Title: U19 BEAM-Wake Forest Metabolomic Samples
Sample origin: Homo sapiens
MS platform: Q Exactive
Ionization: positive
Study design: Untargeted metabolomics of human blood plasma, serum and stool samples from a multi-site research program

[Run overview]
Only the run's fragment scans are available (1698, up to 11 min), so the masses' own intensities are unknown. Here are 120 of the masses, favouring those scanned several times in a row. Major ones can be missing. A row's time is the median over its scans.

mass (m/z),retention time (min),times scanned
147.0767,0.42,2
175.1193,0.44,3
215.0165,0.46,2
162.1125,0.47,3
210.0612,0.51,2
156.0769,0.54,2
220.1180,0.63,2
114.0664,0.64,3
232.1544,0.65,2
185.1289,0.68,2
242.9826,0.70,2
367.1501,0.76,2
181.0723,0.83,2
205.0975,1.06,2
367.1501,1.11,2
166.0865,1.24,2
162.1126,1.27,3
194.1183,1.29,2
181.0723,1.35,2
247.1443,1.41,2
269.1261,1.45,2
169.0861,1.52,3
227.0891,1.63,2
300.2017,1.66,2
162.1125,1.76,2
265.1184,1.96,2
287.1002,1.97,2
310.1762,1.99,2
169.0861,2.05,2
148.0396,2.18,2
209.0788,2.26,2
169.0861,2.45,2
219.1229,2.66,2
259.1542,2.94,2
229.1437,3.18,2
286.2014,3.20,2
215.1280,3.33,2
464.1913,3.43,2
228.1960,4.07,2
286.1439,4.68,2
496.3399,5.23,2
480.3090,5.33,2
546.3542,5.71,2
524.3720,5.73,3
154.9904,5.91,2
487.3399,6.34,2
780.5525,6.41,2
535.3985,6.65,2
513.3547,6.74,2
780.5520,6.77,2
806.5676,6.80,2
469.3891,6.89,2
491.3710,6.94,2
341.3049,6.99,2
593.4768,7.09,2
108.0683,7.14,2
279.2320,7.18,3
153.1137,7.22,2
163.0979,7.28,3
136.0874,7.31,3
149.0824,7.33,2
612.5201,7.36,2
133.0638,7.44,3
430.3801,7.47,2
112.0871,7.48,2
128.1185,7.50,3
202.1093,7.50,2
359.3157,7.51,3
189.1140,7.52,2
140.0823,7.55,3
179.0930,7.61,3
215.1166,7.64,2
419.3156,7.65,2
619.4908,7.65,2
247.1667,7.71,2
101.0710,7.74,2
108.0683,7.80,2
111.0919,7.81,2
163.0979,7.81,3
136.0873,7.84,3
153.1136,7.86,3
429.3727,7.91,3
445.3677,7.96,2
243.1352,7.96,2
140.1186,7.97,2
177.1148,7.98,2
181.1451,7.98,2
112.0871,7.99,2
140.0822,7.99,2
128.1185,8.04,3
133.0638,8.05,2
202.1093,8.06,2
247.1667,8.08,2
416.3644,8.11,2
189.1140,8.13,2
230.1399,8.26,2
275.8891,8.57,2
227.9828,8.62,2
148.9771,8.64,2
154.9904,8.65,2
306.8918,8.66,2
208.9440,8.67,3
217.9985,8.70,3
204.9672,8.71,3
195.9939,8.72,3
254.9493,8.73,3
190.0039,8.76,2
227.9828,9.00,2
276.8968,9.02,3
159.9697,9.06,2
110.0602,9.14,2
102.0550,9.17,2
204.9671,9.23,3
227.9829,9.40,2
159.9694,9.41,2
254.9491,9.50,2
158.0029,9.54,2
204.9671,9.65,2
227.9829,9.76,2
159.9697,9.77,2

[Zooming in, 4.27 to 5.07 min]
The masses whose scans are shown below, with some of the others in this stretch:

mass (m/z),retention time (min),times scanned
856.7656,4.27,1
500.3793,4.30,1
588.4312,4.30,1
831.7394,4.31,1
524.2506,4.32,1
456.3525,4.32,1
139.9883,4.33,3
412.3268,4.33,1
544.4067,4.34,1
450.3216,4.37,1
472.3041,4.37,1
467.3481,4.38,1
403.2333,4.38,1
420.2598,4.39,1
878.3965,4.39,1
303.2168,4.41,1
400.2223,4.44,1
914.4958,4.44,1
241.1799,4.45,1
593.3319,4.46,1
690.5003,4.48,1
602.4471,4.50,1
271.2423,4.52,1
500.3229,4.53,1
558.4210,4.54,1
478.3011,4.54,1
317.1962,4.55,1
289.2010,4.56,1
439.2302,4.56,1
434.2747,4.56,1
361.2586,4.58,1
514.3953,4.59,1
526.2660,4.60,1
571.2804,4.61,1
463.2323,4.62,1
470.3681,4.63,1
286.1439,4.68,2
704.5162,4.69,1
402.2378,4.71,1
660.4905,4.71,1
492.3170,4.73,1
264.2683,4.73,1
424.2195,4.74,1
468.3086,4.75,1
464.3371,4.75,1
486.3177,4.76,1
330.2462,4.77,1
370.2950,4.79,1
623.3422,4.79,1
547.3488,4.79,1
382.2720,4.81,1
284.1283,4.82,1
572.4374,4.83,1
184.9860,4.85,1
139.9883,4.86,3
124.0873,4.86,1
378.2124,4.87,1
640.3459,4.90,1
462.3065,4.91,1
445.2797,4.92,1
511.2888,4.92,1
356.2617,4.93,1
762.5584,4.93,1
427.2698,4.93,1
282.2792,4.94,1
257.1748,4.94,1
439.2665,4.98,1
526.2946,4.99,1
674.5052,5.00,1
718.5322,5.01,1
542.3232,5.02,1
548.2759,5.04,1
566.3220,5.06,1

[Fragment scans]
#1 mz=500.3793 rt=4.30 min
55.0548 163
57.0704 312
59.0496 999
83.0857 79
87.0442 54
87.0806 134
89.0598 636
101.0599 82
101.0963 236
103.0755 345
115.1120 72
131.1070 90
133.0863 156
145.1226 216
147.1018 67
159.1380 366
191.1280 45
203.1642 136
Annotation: Tentatively CCCCOCCOCCOCCOCCOCCOCCOCCOCCOCCCC or a related isomer (C24H50O9, [M+NH4]+). (p = 0.51).
Chance of each structure for C24H50O9 [M+NH4]+: 0.28 CCCCOCCOCCOCCOCCOCCOCCOCCOCCOCCCC; 0.03 CCCCOCCOCCOCC(C)OCC(C)OCC(C)OCC(C)OCCOCCO (in silico); 0.69 none of these
Assigned peaks: 55.0548 = C4H7+; 57.0704 = C4H9+; 59.0496 = C3H7O+; 83.0857 = C6H11+; 87.0442 = C4H7O2+; 87.0806 = C5H11O+; 89.0598 = C4H9O2+; 101.0599 = C5H9O2+; 101.0963 = C6H13O+; 103.0755 = C5H11O2+; 115.1120 = C7H15O+; 131.1070 = C7H15O2+; 133.0863 = C6H13O3+; 145.1226 = C8H17O2+; 147.1018 = C7H15O3+; 159.1380 = C9H19O2+; 191.1280 = C9H19O4+; 203.1642 = C11H23O3+

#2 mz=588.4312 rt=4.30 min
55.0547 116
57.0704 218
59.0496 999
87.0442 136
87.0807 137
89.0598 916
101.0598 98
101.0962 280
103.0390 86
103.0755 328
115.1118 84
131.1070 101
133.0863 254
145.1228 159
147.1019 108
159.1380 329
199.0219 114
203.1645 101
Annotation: Likely formula C28H58O11 ([M+NH4]+, ion C28H62NO11+). (p = 0.80). Likely class: Organooxygen compounds.
Chance of each structure for C28H58O11 [M+NH4]+: 0.22 CCCCOCCOCCOCCOCCOCCOCCOCCOCCOCCOCCOCCCC; 0.78 none of these
Assigned peaks: 55.0547 = C4H7+; 57.0704 = C4H9+; 59.0496 = C3H7O+; 87.0442 = C4H7O2+; 87.0807 = C5H11O+; 89.0598 = C4H9O2+; 101.0598 = C5H9O2+; 101.0962 = C6H13O+; 103.0390 = C4H7O3+; 103.0755 = C5H11O2+; 115.1118 = C7H15O+; 131.1070 = C7H15O2+; 133.0863 = C6H13O3+; 145.1228 = C8H17O2+; 147.1019 = C7H15O3+; 159.1380 = C9H19O2+; 203.1645 = C11H23O3+

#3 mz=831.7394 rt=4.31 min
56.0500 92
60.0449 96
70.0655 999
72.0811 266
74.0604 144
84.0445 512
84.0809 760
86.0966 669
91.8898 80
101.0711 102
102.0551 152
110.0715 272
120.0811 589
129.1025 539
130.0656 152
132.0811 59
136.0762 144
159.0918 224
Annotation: Low-mass fragments fit 159.0918 C10H11N2+, 136.0762 C8H10NO+, 132.0811 C9H10N+, 130.0656 C9H8N+, 129.1025 C6H13N2O+, 120.0811 C8H10N+, 110.0715 C5H8N3+, 102.0551 C4H8NO2+, 101.0711 C4H9N2O+, 86.0966 C5H12N+, 84.0809 C5H10N+, 84.0445 C4H6NO+, 74.0604 C3H8NO+, 72.0811 C4H10N+, 70.0655 C4H8N+, 60.0449 C2H6NO+, 56.0500 C3H6N+.

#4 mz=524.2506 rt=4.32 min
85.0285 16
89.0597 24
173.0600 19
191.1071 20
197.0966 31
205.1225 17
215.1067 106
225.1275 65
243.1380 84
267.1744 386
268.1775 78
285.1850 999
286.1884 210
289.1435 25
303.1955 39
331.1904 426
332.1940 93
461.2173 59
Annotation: Likely formula C26H34O10 ([M+NH4]+, ion C26H38NO10+). (p = 0.89).
Assigned peaks: 215.1067 = C14H15O2+; 225.1275 = C16H17O+; 243.1380 = C16H19O2+; 267.1744 = C19H23O+; 285.1850 = C19H25O2+; 331.1904 = C20H27O4+; 461.2173 = C25H33O8+ (CH5NO2 lost)

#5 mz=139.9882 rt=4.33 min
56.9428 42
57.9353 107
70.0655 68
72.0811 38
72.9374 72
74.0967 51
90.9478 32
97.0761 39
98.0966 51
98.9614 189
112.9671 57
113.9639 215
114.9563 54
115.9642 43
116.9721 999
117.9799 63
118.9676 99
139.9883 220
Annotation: Likely inorganic or metal-containing ion. (p = 0.80)

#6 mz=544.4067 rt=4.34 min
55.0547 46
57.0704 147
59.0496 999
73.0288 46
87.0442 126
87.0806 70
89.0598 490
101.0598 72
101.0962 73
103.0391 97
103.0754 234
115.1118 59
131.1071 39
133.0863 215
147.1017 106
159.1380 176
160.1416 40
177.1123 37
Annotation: Tentative composition C26H58NO10+. The call may need more than this one scan. (p = 0.58).
Assigned peaks: 55.0547 = C4H7+; 57.0704 = C4H9+; 59.0496 = C3H7O+; 73.0288 = C3H5O2+; 87.0442 = C4H7O2+; 87.0806 = C5H11O+; 89.0598 = C4H9O2+; 101.0598 = C5H9O2+; 101.0962 = C6H13O+; 103.0391 = C4H7O3+; 103.0754 = C5H11O2+; 115.1118 = C7H15O+; 133.0863 = C6H13O3+; 147.1017 = C7H15O3+; 159.1380 = C9H19O2+

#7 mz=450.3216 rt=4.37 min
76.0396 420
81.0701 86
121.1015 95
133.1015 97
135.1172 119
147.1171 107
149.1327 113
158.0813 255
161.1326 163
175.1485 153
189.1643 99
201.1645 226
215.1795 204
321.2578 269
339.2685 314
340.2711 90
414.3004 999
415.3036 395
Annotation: [M+H]+, C26H43NO5, CC(CCC(=O)NCC(=O)O)C1CCC2C3C(O)CC4CC(O)CCC4(C)C3CCC12C, Glycoursodeoxycholic acid [level 2].
Assigned peaks: 76.0396 = C2H6NO2+; 81.0701 = C6H9+; 121.1015 = C9H13+; 133.1015 = C10H13+; 135.1172 = C10H15+; 147.1171 = C11H15+; 149.1327 = C11H17+; 158.0813 = C7H12NO3+; 161.1326 = C12H17+; 175.1485 = C13H19+; 189.1643 = C14H21+; 201.1645 = C15H21+; 215.1795 = C16H23+; 321.2578 = C24H33+; 339.2685 = C24H35O+; 414.3004 = C26H40NO3+ (2 H2O lost)

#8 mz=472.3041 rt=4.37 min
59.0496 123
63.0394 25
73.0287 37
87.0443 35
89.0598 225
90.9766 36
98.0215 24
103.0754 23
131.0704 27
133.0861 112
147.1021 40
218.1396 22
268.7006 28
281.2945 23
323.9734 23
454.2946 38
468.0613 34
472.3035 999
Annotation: Elutes with scan 7, and the two masses fit one molecule, C26H43NO5, as [M+H]+ there and [M+Na]+ here. From this scan alone: Tentatively glycodeoxycholic acid, CC(CCC(=O)NCC(=O)O)C1CCC2C3CCC4CC(O)CCC4(C)C3CC(O)C12C or a related isomer (C26H43NO5, [M+Na]+). This ion alone may not settle the call. (p = 0.55).
Assigned peaks: 59.0496 = C3H7O+; 73.0287 = C3H5O2+; 87.0443 = C4H7O2+; 98.0215 = C2H5NNaO2+; 103.0754 = C5H11O2+; 131.0704 = C6H11O3+; 147.1021 = C7H15O3+; 218.1396 = C10H20NO4+; 454.2946 = C26H41NNaO4+ (H2O lost); 472.3035 = precursor

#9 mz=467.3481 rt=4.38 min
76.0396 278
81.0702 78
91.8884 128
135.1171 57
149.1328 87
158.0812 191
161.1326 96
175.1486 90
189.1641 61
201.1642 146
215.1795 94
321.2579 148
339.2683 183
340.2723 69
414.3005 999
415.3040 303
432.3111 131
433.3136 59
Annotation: Appears at about the same time as scan 7, and together they fit one molecule, C26H43NO5, as [M+H]+ there and [M+NH4]+ here. [M+NH4]+ of C26H43NO5; probably Glycoursodeoxycholic acid, CC(CCC(=O)NCC(=O)O)C1CCC2C3C(O)CC4CC(O)CCC4(C)C3CCC12C or a near isomer. (p = 0.83).
Assigned peaks: 76.0396 = C2H6NO2+; 81.0702 = C6H9+; 135.1171 = C10H15+; 149.1328 = C11H17+; 158.0812 = C7H12NO3+; 161.1326 = C12H17+; 175.1486 = C13H19+; 189.1641 = C14H21+; 201.1642 = C15H21+; 215.1795 = C16H23+; 321.2579 = C24H33+; 339.2683 = C24H35O+; 414.3005 = C26H40NO3+ (2 H2O + NH3 lost); 432.3111 = C26H42NO4+ (H2O + NH3 lost)

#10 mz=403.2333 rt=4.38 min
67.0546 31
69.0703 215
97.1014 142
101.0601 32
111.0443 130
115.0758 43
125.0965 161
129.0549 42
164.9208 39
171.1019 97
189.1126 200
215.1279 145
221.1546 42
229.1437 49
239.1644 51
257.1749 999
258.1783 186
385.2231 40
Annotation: Likely formula C20H34O8 ([M+H]+, ion C20H35O8+). (p = 0.97).
Chance of each structure for C20H34O8 [M+H]+: 0.18 CC(C)(COC(=O)CCCCCCCC(=O)O)COC(=O)CCCCC(=O)O (in silico); 0.82 none of these
Assigned peaks: 69.0703 = C5H9+; 97.1014 = C7H13+; 111.0443 = C6H7O2+; 115.0758 = C6H11O2+; 125.0965 = C8H13O+; 129.0549 = C6H9O3+; 171.1019 = C9H15O3+; 189.1126 = C9H17O4+; 215.1279 = C11H19O4+; 221.1546 = C14H21O2+; 229.1437 = C12H21O4+; 239.1644 = C14H23O3+; 257.1749 = C14H25O4+

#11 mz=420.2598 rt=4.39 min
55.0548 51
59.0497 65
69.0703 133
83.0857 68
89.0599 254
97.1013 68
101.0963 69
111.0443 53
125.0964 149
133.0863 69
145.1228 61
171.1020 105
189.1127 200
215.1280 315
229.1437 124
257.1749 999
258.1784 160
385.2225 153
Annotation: Comes out with scan 10, and together they fit one molecule, C20H34O8, as [M+H]+ there and [M+NH4]+ here. The ion is then C20H38NO8+.
Chance of each structure for C20H34O8 [M+NH4]+: 0.21 CC(C)(COC(=O)CCCCCCCC(=O)O)COC(=O)CCCCC(=O)O (in silico); 0.79 none of these
Assigned peaks: 55.0548 = C4H7+; 59.0497 = C3H7O+; 69.0703 = C5H9+; 83.0857 = C6H11+; 89.0599 = C4H9O2+; 97.1013 = C7H13+; 101.0963 = C6H13O+; 111.0443 = C6H7O2+; 125.0964 = C8H13O+; 133.0863 = C6H13O3+; 145.1228 = C8H17O2+; 171.1020 = C9H15O3+; 189.1127 = C9H17O4+; 215.1280 = C11H19O4+; 229.1437 = C12H21O4+; 257.1749 = C14H25O4+; 385.2225 = C20H33O7+ (H2O + NH3 lost)

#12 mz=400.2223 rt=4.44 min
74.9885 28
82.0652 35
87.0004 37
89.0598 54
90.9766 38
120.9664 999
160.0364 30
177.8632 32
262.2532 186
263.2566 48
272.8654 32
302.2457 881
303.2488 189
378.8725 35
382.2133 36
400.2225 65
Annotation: Composition C18H36NNaO5P+; not identified further. This ion alone may not settle the call. Some main peaks are unassigned, so the spectrum may be mixed.

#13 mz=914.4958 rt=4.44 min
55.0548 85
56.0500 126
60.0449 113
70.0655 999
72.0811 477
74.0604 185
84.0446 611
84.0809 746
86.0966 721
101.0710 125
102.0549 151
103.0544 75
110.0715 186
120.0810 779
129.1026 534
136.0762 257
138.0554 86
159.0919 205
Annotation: Low-mass fragments fit 159.0919 C10H11N2+, 138.0554 C7H8NO2+, 136.0762 C8H10NO+, 129.1026 C6H13N2O+, 120.0810 C8H10N+, 110.0715 C5H8N3+, 103.0544 C8H7+, 102.0549 C4H8NO2+, 101.0710 C4H9N2O+, 86.0966 C5H12N+, 84.0809 C5H10N+, 84.0446 C4H6NO+, 74.0604 C3H8NO+, 72.0811 C4H10N+, 70.0655 C4H8N+, 60.0449 C2H6NO+, 56.0500 C3H6N+, 55.0548 C4H7+.

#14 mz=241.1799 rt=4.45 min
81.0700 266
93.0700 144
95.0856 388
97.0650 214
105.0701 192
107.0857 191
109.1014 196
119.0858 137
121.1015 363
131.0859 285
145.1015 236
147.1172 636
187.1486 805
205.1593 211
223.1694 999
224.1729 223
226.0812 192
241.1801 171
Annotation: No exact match. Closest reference: FA 18:2;O ([M+H]+ 297.2424), shifted by -56.0626 (-C4H8). That gives C14H24O3 ([M+H]+). The link is tentative.
Assigned peaks: 81.0700 = C6H9+; 93.0700 = C7H9+; 95.0856 = C7H11+; 97.0650 = C6H9O+; 105.0701 = C8H9+; 107.0857 = C8H11+; 109.1014 = C8H13+; 119.0858 = C9H11+; 121.1015 = C9H13+; 131.0859 = C10H11+; 145.1015 = C11H13+; 147.1172 = C11H15+; 187.1486 = C14H19+ (3 H2O lost); 205.1593 = C14H21O+ (2 H2O lost); 223.1694 = C14H23O2+ (H2O lost); 241.1801 = precursor

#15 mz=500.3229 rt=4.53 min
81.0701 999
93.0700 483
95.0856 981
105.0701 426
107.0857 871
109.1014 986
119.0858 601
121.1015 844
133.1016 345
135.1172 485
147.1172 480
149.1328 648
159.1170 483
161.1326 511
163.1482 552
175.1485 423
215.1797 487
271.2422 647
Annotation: Likely formula C26H42O8 ([M+NH4]+, ion C26H46NO8+). (p = 0.96).
Assigned peaks: 81.0701 = C6H9+; 93.0700 = C7H9+; 95.0856 = C7H11+; 105.0701 = C8H9+; 107.0857 = C8H11+; 109.1014 = C8H13+; 119.0858 = C9H11+; 121.1015 = C9H13+; 133.1016 = C10H13+; 135.1172 = C10H15+; 147.1172 = C11H15+; 149.1328 = C11H17+; 159.1170 = C12H15+; 161.1326 = C12H17+; 163.1482 = C12H19+; 175.1485 = C13H19+; 215.1797 = C16H23+; 271.2422 = C20H31+

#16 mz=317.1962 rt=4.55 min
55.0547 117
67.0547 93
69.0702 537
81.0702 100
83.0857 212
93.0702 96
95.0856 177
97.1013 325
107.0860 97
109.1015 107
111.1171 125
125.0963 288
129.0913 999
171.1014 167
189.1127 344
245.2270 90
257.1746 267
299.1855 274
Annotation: Likely formula C16H28O6 ([M+H]+, ion C16H29O6+). (p = 0.94). Likely class: Fatty Acyls.
Chance of each structure for C16H28O6 [M+H]+: 0.21 CC(=O)OCC(C)(C)COC(=O)CCCCCCCC(=O)O (in silico); 0.79 none of these
Assigned peaks: 55.0547 = C4H7+; 67.0547 = C5H7+; 69.0702 = C5H9+; 81.0702 = C6H9+; 83.0857 = C6H11+; 93.0702 = C7H9+; 95.0856 = C7H11+; 97.1013 = C7H13+; 107.0860 = C8H11+; 109.1015 = C8H13+; 111.1171 = C8H15+; 125.0963 = C8H13O+; 129.0913 = C7H13O2+; 171.1014 = C9H15O3+; 189.1127 = C9H17O4+; 257.1746 = C14H25O4+ (C2H4O2 lost); 299.1855 = C16H27O5+ (H2O lost)

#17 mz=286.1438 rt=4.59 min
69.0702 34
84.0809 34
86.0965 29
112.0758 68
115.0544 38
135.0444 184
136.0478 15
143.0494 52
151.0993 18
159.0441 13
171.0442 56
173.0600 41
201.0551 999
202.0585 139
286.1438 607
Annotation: Piperine, C17H19NO3, [M+H]+, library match (level 2). SMILES O=C(C=CC=Cc1ccc2c(c1)OCO2)N1CCCCC1 Regioisomers cannot be ruled out by MS2.
Assigned peaks: 69.0702 = C5H9+; 84.0809 = C5H10N+ tetrahydropyridinium (piperidine type); 86.0965 = C5H12N+; 112.0758 = C6H10NO+; 115.0544 = C9H7+; 135.0444 = C8H7O2+; 143.0494 = C10H7O+; 159.0441 = C10H7O2+; 171.0442 = C11H7O2+; 173.0600 = C11H9O2+; 201.0551 = C12H9O3+ (C5H11N lost); 286.1438 = precursor

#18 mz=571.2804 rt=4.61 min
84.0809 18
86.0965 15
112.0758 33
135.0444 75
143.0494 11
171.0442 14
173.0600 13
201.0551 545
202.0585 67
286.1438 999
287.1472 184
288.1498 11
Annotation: Comes out with scan 17, and the two masses fit one molecule, C17H19NO3, as [M+H]+ there and [2M+H]+ here. The ion is then C34H39N2O6+.
Assigned peaks: 135.0444 = C8H7O2+; 201.0551 = C12H9O3+; 286.1438 = C17H20NO3+

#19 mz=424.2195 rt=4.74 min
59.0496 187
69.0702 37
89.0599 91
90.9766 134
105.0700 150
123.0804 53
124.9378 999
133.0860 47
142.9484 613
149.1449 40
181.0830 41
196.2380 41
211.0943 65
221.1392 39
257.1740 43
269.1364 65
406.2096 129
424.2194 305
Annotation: Losses from the precursor: H2O to 406.2096. Low-mass fragments fit 123.0804 C8H11O+, 105.0700 C8H9+, 89.0599 C4H9O2+, 59.0496 C3H7O+.

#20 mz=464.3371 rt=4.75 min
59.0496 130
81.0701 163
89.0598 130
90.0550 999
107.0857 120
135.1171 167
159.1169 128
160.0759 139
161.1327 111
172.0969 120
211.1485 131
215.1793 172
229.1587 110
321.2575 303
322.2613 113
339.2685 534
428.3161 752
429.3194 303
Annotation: Neutral formula C27H45NO5 ([M+H]+); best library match Ala-DCA, SMILES C(=O)(CCC(C)C1CCC2C3CCC4CC(O)CCC4(C)C3CC(O)C12C)NC(C)C(=O)O. Alternative with the same formula: Ala-HDCA (CC(NC(=O)CCC(C)C1CCC2C3CC(O)C4CC(O)CCC4(C)C3CCC12C)C(=O)O).
Assigned peaks: 81.0701 = C6H9+; 90.0550 = C3H8NO2+; 107.0857 = C8H11+; 135.1171 = C10H15+; 159.1169 = C12H15+; 161.1327 = C12H17+; 172.0969 = C8H14NO3+; 211.1485 = C16H19+; 215.1793 = C16H23+; 229.1587 = C16H21O+; 321.2575 = C24H33+; 339.2685 = C24H35O+; 428.3161 = C27H42NO3+ (2 H2O lost)

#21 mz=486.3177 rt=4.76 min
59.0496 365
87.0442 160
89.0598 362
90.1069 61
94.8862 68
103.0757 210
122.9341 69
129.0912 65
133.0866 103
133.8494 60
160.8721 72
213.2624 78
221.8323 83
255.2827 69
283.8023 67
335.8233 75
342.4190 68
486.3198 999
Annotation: Comes out with scan 20, and the two masses fit one molecule, C27H45NO5, as [M+H]+ there and [M+Na]+ here. Going by this scan only: Low-mass fragments fit 133.0866 C6H13O3+, 129.0912 C7H13O2+, 103.0757 C5H11O2+, 89.0598 C4H9O2+, 87.0442 C4H7O2+, 59.0496 C3H7O+.

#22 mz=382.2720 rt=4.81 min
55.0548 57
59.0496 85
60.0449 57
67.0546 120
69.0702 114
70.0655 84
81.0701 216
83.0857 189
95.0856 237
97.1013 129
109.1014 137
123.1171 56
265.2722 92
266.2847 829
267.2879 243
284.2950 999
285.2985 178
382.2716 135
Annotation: [M+H]+ of SPBP 18:0;O2, C18H40NO5P. (p = 0.91).
Assigned peaks: 55.0548 = C4H7+; 59.0496 = C3H7O+; 60.0449 = C2H6NO+; 67.0546 = C5H7+; 69.0702 = C5H9+; 70.0655 = C4H8N+; 81.0701 = C6H9+; 83.0857 = C6H11+; 95.0856 = C7H11+; 97.1013 = C7H13+; 109.1014 = C8H13+; 123.1171 = C9H15+; 284.2950 = C18H38NO+ (H3PO4 lost); 382.2716 = precursor

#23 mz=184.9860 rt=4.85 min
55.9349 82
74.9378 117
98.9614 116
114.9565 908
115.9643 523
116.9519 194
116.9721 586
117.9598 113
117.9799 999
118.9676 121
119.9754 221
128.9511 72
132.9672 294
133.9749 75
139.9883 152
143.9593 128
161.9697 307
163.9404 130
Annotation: Likely inorganic or metal-containing ion. (p = 0.80)

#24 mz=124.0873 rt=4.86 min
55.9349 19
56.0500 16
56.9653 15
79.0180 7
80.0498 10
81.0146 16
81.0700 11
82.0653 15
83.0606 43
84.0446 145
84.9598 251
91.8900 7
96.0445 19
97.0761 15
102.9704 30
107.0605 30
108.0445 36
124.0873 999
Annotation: Tentative composition C6H10N3+. The call may need more than this one scan.

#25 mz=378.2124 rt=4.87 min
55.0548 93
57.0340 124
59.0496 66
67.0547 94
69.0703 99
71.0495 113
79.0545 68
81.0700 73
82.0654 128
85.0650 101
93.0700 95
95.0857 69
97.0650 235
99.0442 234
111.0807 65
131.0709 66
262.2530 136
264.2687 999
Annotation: Tentative composition C17H32NO8+. The call may need more than this one scan. Some main peaks are unassigned, so the spectrum may be mixed.

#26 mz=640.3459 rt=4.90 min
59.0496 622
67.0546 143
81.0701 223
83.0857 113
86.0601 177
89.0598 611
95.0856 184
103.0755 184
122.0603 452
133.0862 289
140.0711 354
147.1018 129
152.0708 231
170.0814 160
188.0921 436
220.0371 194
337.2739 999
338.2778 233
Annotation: Likely formula C29H54NO12P ([M+H]+, ion C29H55NO12P+). A better scan would help confirm this. (p = 0.86).
Chance of each structure for C29H54NO12P [M+H]+: 0.32 CCCCCC=CCC=CCCCCCCCC(=O)OCC(O)COP(=O)(O)OCCNCC1(O)OCC(O)C(O)C1O; 0.22 CCCCCC=CCC=CCCCCCCCC(=O)OC(CO)COP(=O)(O)OCCNCC1(O)OCC(O)C(O)C1O; 0.05 Hexosyl LPE 18:2, CCCCCC=CCC=CCCCCCCCC(=O)OC(CO)COP(=O)(O)OCCNC1OC(CO)C(O)C(O)C1O; 0.41 none of these
Assigned peaks: 59.0496 = C3H7O+; 67.0546 = C5H7+; 81.0701 = C6H9+; 83.0857 = C6H11+; 86.0601 = C4H8NO+; 89.0598 = C4H9O2+; 95.0856 = C7H11+; 103.0755 = C5H11O2+; 122.0603 = C7H8NO+; 133.0862 = C6H13O3+; 140.0711 = C7H10NO2+; 147.1018 = C7H15O3+; 152.0708 = C8H10NO2+; 170.0814 = C8H12NO3+; 188.0921 = C8H14NO4+; 220.0371 = C7H11NO5P+; 337.2739 = C21H37O3+

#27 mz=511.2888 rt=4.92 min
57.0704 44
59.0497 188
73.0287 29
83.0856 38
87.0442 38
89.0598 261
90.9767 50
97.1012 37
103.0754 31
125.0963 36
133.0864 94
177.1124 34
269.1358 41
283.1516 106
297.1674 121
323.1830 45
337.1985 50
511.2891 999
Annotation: Likely formula C25H44O9 ([M+Na]+, ion C25H44NaO9+). This ion alone may not settle the call. (p = 0.84).
Assigned peaks: 57.0704 = C4H9+; 59.0497 = C3H7O+; 73.0287 = C3H5O2+; 83.0856 = C6H11+; 87.0442 = C4H7O2+; 89.0598 = C4H9O2+; 97.1012 = C7H13+; 103.0754 = C5H11O2+; 125.0963 = C8H13O+; 133.0864 = C6H13O3+; 177.1124 = C8H17O4+; 269.1358 = C12H22NaO5+; 283.1516 = C13H24NaO5+; 297.1674 = C14H26NaO5+; 323.1830 = C16H28NaO5+; 337.1985 = C17H30NaO5+; 511.2891 = precursor

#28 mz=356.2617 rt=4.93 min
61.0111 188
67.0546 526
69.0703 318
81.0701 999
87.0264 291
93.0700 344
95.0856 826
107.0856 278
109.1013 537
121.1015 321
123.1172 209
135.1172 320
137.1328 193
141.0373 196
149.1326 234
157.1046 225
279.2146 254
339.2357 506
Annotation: Precursor ion composition C20H38NO2S+; no structure assigned.
Assigned peaks: 61.0111 = C2H5S+; 67.0546 = C5H7+; 69.0703 = C5H9+; 81.0701 = C6H9+; 87.0264 = C4H7S+; 93.0700 = C7H9+; 95.0856 = C7H11+; 107.0856 = C8H11+; 109.1013 = C8H13+; 121.1015 = C9H13+; 123.1172 = C9H15+; 135.1172 = C10H15+; 137.1328 = C10H17+; 141.0373 = C7H9OS+; 149.1326 = C11H17+; 157.1046 = C9H17S+; 279.2146 = C18H31S+ (C2H7NO2 lost); 339.2357 = C20H35O2S+ (NH3 lost)

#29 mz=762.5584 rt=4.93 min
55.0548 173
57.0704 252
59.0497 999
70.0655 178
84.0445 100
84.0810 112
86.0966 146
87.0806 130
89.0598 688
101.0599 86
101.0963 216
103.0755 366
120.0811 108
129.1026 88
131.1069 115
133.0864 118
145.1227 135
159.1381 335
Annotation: Tentative composition C37H80NO14+. (p = 0.84).
Assigned peaks: 55.0548 = C4H7+; 57.0704 = C4H9+; 59.0497 = C3H7O+; 87.0806 = C5H11O+; 89.0598 = C4H9O2+; 101.0599 = C5H9O2+; 101.0963 = C6H13O+; 103.0755 = C5H11O2+; 131.1069 = C7H15O2+; 133.0864 = C6H13O3+; 145.1227 = C8H17O2+; 159.1381 = C9H19O2+

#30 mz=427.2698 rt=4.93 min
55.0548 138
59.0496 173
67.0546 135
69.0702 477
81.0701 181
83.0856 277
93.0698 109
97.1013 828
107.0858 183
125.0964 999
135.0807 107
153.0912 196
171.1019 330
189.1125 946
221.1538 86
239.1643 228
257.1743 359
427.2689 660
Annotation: Tentative composition C23H39O7+. (p = 0.51).
Assigned peaks: 55.0548 = C4H7+; 59.0496 = C3H7O+; 67.0546 = C5H7+; 69.0702 = C5H9+; 81.0701 = C6H9+; 83.0856 = C6H11+; 93.0698 = C7H9+; 97.1013 = C7H13+; 107.0858 = C8H11+; 125.0964 = C8H13O+; 135.0807 = C9H11O+; 153.0912 = C9H13O2+; 171.1019 = C9H15O3+; 189.1125 = C9H17O4+; 221.1538 = C14H21O2+; 239.1643 = C14H23O3+; 257.1743 = C14H25O4+; 427.2689 = precursor

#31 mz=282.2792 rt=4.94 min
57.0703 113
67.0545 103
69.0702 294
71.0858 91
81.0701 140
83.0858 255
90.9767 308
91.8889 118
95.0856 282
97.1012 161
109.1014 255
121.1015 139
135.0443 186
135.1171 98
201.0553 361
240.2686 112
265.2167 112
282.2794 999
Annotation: Composition C18H36NO+; not identified further. Possibly formed in the source. (p = 0.97).
Assigned peaks: 57.0703 = C4H9+; 67.0545 = C5H7+; 69.0702 = C5H9+; 71.0858 = C5H11+; 81.0701 = C6H9+; 83.0858 = C6H11+; 95.0856 = C7H11+; 97.1012 = C7H13+; 109.1014 = C8H13+; 121.1015 = C9H13+; 135.1171 = C10H15+; 240.2686 = C16H34N+ (C2H2O lost); 282.2794 = precursor

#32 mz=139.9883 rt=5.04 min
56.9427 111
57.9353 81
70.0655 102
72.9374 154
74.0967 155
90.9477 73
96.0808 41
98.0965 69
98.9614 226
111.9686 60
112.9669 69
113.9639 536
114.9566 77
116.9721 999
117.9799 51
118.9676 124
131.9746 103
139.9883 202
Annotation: Likely inorganic or metal-containing ion. (p = 0.80)

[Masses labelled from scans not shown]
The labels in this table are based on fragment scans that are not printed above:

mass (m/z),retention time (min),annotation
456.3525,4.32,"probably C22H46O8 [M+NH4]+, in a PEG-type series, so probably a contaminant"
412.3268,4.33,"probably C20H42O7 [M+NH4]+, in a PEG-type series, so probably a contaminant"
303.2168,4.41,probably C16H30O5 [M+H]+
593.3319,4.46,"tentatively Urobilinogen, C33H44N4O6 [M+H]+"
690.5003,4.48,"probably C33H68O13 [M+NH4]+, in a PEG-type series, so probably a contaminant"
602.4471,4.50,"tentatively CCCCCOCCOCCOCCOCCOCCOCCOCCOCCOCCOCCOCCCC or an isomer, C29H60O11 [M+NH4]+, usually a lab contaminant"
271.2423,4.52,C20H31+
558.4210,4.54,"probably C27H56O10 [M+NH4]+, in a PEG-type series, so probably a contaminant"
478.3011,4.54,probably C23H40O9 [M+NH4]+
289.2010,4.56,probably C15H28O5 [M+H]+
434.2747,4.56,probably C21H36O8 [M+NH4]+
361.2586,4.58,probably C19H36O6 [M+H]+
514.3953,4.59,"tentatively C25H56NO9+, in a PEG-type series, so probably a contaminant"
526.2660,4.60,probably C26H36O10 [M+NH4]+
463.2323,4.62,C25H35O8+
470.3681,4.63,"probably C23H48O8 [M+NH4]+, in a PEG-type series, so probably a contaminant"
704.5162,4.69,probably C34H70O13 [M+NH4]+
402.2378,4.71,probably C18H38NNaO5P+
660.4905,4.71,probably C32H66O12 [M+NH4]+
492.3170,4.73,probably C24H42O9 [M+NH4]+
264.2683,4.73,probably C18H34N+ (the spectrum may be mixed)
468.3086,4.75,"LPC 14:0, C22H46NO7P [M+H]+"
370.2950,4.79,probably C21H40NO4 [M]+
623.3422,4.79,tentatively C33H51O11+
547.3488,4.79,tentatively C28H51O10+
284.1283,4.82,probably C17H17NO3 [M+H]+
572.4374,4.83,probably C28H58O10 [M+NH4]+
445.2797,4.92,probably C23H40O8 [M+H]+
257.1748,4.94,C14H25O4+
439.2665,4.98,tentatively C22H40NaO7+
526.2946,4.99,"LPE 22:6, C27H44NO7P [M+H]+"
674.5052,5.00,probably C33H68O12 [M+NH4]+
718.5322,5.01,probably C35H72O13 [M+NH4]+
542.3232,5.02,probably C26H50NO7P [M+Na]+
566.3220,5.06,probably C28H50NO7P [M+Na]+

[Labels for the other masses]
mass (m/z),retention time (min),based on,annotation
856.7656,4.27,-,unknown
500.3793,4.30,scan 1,"tentatively CCCCOCCOCCOCCOCCOCCOCCOCCOCCOCCCC or an isomer, C24H50O9 [M+NH4]+, usually a lab contaminant"
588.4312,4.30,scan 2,"probably C28H58O11 [M+NH4]+, in a PEG-type series, so probably a contaminant"
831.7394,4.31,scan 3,unknown
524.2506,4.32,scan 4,probably C26H34O10 [M+NH4]+
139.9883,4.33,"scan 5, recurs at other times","probably an inorganic or metal-containing ion (perhaps background, or a peak's tail)"
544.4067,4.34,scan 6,"tentatively C26H58NO10+, in a PEG-type series, so probably a contaminant"
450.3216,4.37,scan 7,"putatively Glycoursodeoxycholic acid, C26H43NO5 [M+H]+"
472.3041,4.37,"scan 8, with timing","tentatively glycodeoxycholic acid or an isomer, C26H43NO5 [M+Na]+, though it may just be [M+Na]+ of the molecule that gives 450.3216 (putatively Glycoursodeoxycholic acid)"
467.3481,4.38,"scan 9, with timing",probably [M+NH4]+ of the molecule that gives 450.3216 (putatively Glycoursodeoxycholic acid)
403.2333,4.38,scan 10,probably C20H34O8 [M+H]+
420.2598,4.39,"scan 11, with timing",probably [M+NH4]+ of the molecule that gives 403.2333 (C20H34O8)
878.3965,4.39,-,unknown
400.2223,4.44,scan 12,probably C18H36NNaO5P+ (the spectrum may be mixed)
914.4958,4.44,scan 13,unknown
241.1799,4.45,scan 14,probably C14H24O3 [M+H]+
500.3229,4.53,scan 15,probably C26H42O8 [M+NH4]+
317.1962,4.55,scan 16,probably C16H28O6 [M+H]+
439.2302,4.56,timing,probably [M+Na]+ of the molecule that gives 434.2747 (C21H36O8)
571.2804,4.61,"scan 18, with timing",probably [2M+H]+ of the molecule that gives 286.1439 (putatively Piperine)
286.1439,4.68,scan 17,"putatively Piperine, C17H19NO3 [M+H]+"
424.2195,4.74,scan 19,unknown
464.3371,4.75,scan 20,"putatively Ala-DCA or an isomer, C27H45NO5 [M+H]+"
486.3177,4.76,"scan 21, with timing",probably [M+Na]+ of the molecule that gives 464.3371 (putatively Ala-DCA or an isomer)
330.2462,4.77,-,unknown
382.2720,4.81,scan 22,"SPBP 18:0;O2, C18H40NO5P [M+H]+"
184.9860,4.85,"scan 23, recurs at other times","probably an inorganic or metal-containing ion (perhaps background, or a peak's tail)"
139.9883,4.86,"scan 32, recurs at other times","probably an inorganic or metal-containing ion (perhaps background, or a peak's tail)"
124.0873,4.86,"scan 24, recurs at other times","tentatively C6H10N3+ (perhaps background, or a peak's tail)"
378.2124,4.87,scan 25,tentatively C17H32NO8+ (the spectrum may be mixed)
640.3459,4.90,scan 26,probably C29H54NO12P [M+H]+
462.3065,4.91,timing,probably [M+NH4]+ of the molecule that gives 445.2797 (C23H40O8)
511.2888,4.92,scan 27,probably C25H44O9 [M+Na]+
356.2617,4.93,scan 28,C20H38NO2S+
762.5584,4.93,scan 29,tentatively C37H80NO14+
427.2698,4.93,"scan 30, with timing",probably [M+H-H2O]+ of the molecule that gives 445.2797 (C23H40O8)
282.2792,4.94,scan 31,C18H36NO+
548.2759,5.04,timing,probably [M+Na]+ of the molecule that gives 526.2946 (LPE 22:6)

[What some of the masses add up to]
- At 4.37 min, 2 masses probably come from one molecule, putatively Glycoursodeoxycholic acid (C26H43NO5): 450.3216 [M+H]+ and 467.3481 [M+NH4]+.
- At 4.38 min, 2 masses probably come from one molecule, C20H34O8: 403.2333 [M+H]+ and 420.2598 [M+NH4]+.
- At 4.56 min, 2 masses probably come from one molecule, C21H36O8: 434.2747 [M+NH4]+ and 439.2302 [M+Na]+.
- At 4.68 min, 2 masses probably come from one molecule, putatively Piperine (C17H19NO3): 286.1439 [M+H]+ and 571.2804 [2M+H]+.
- At 4.75 min, 2 masses probably come from one molecule, putatively Ala-DCA or an isomer (C27H45NO5): 464.3371 [M+H]+ and 486.3177 [M+Na]+.
- At 4.92 min, 3 masses probably come from one molecule, C23H40O8: 445.2797 [M+H]+, 462.3065 [M+NH4]+ and 427.2698 [M+H-H2O]+.
- At 4.99 min, 2 masses probably come from one molecule, LPE 22:6 (C27H44NO7P): 526.2946 [M+H]+ and 548.2759 [M+Na]+.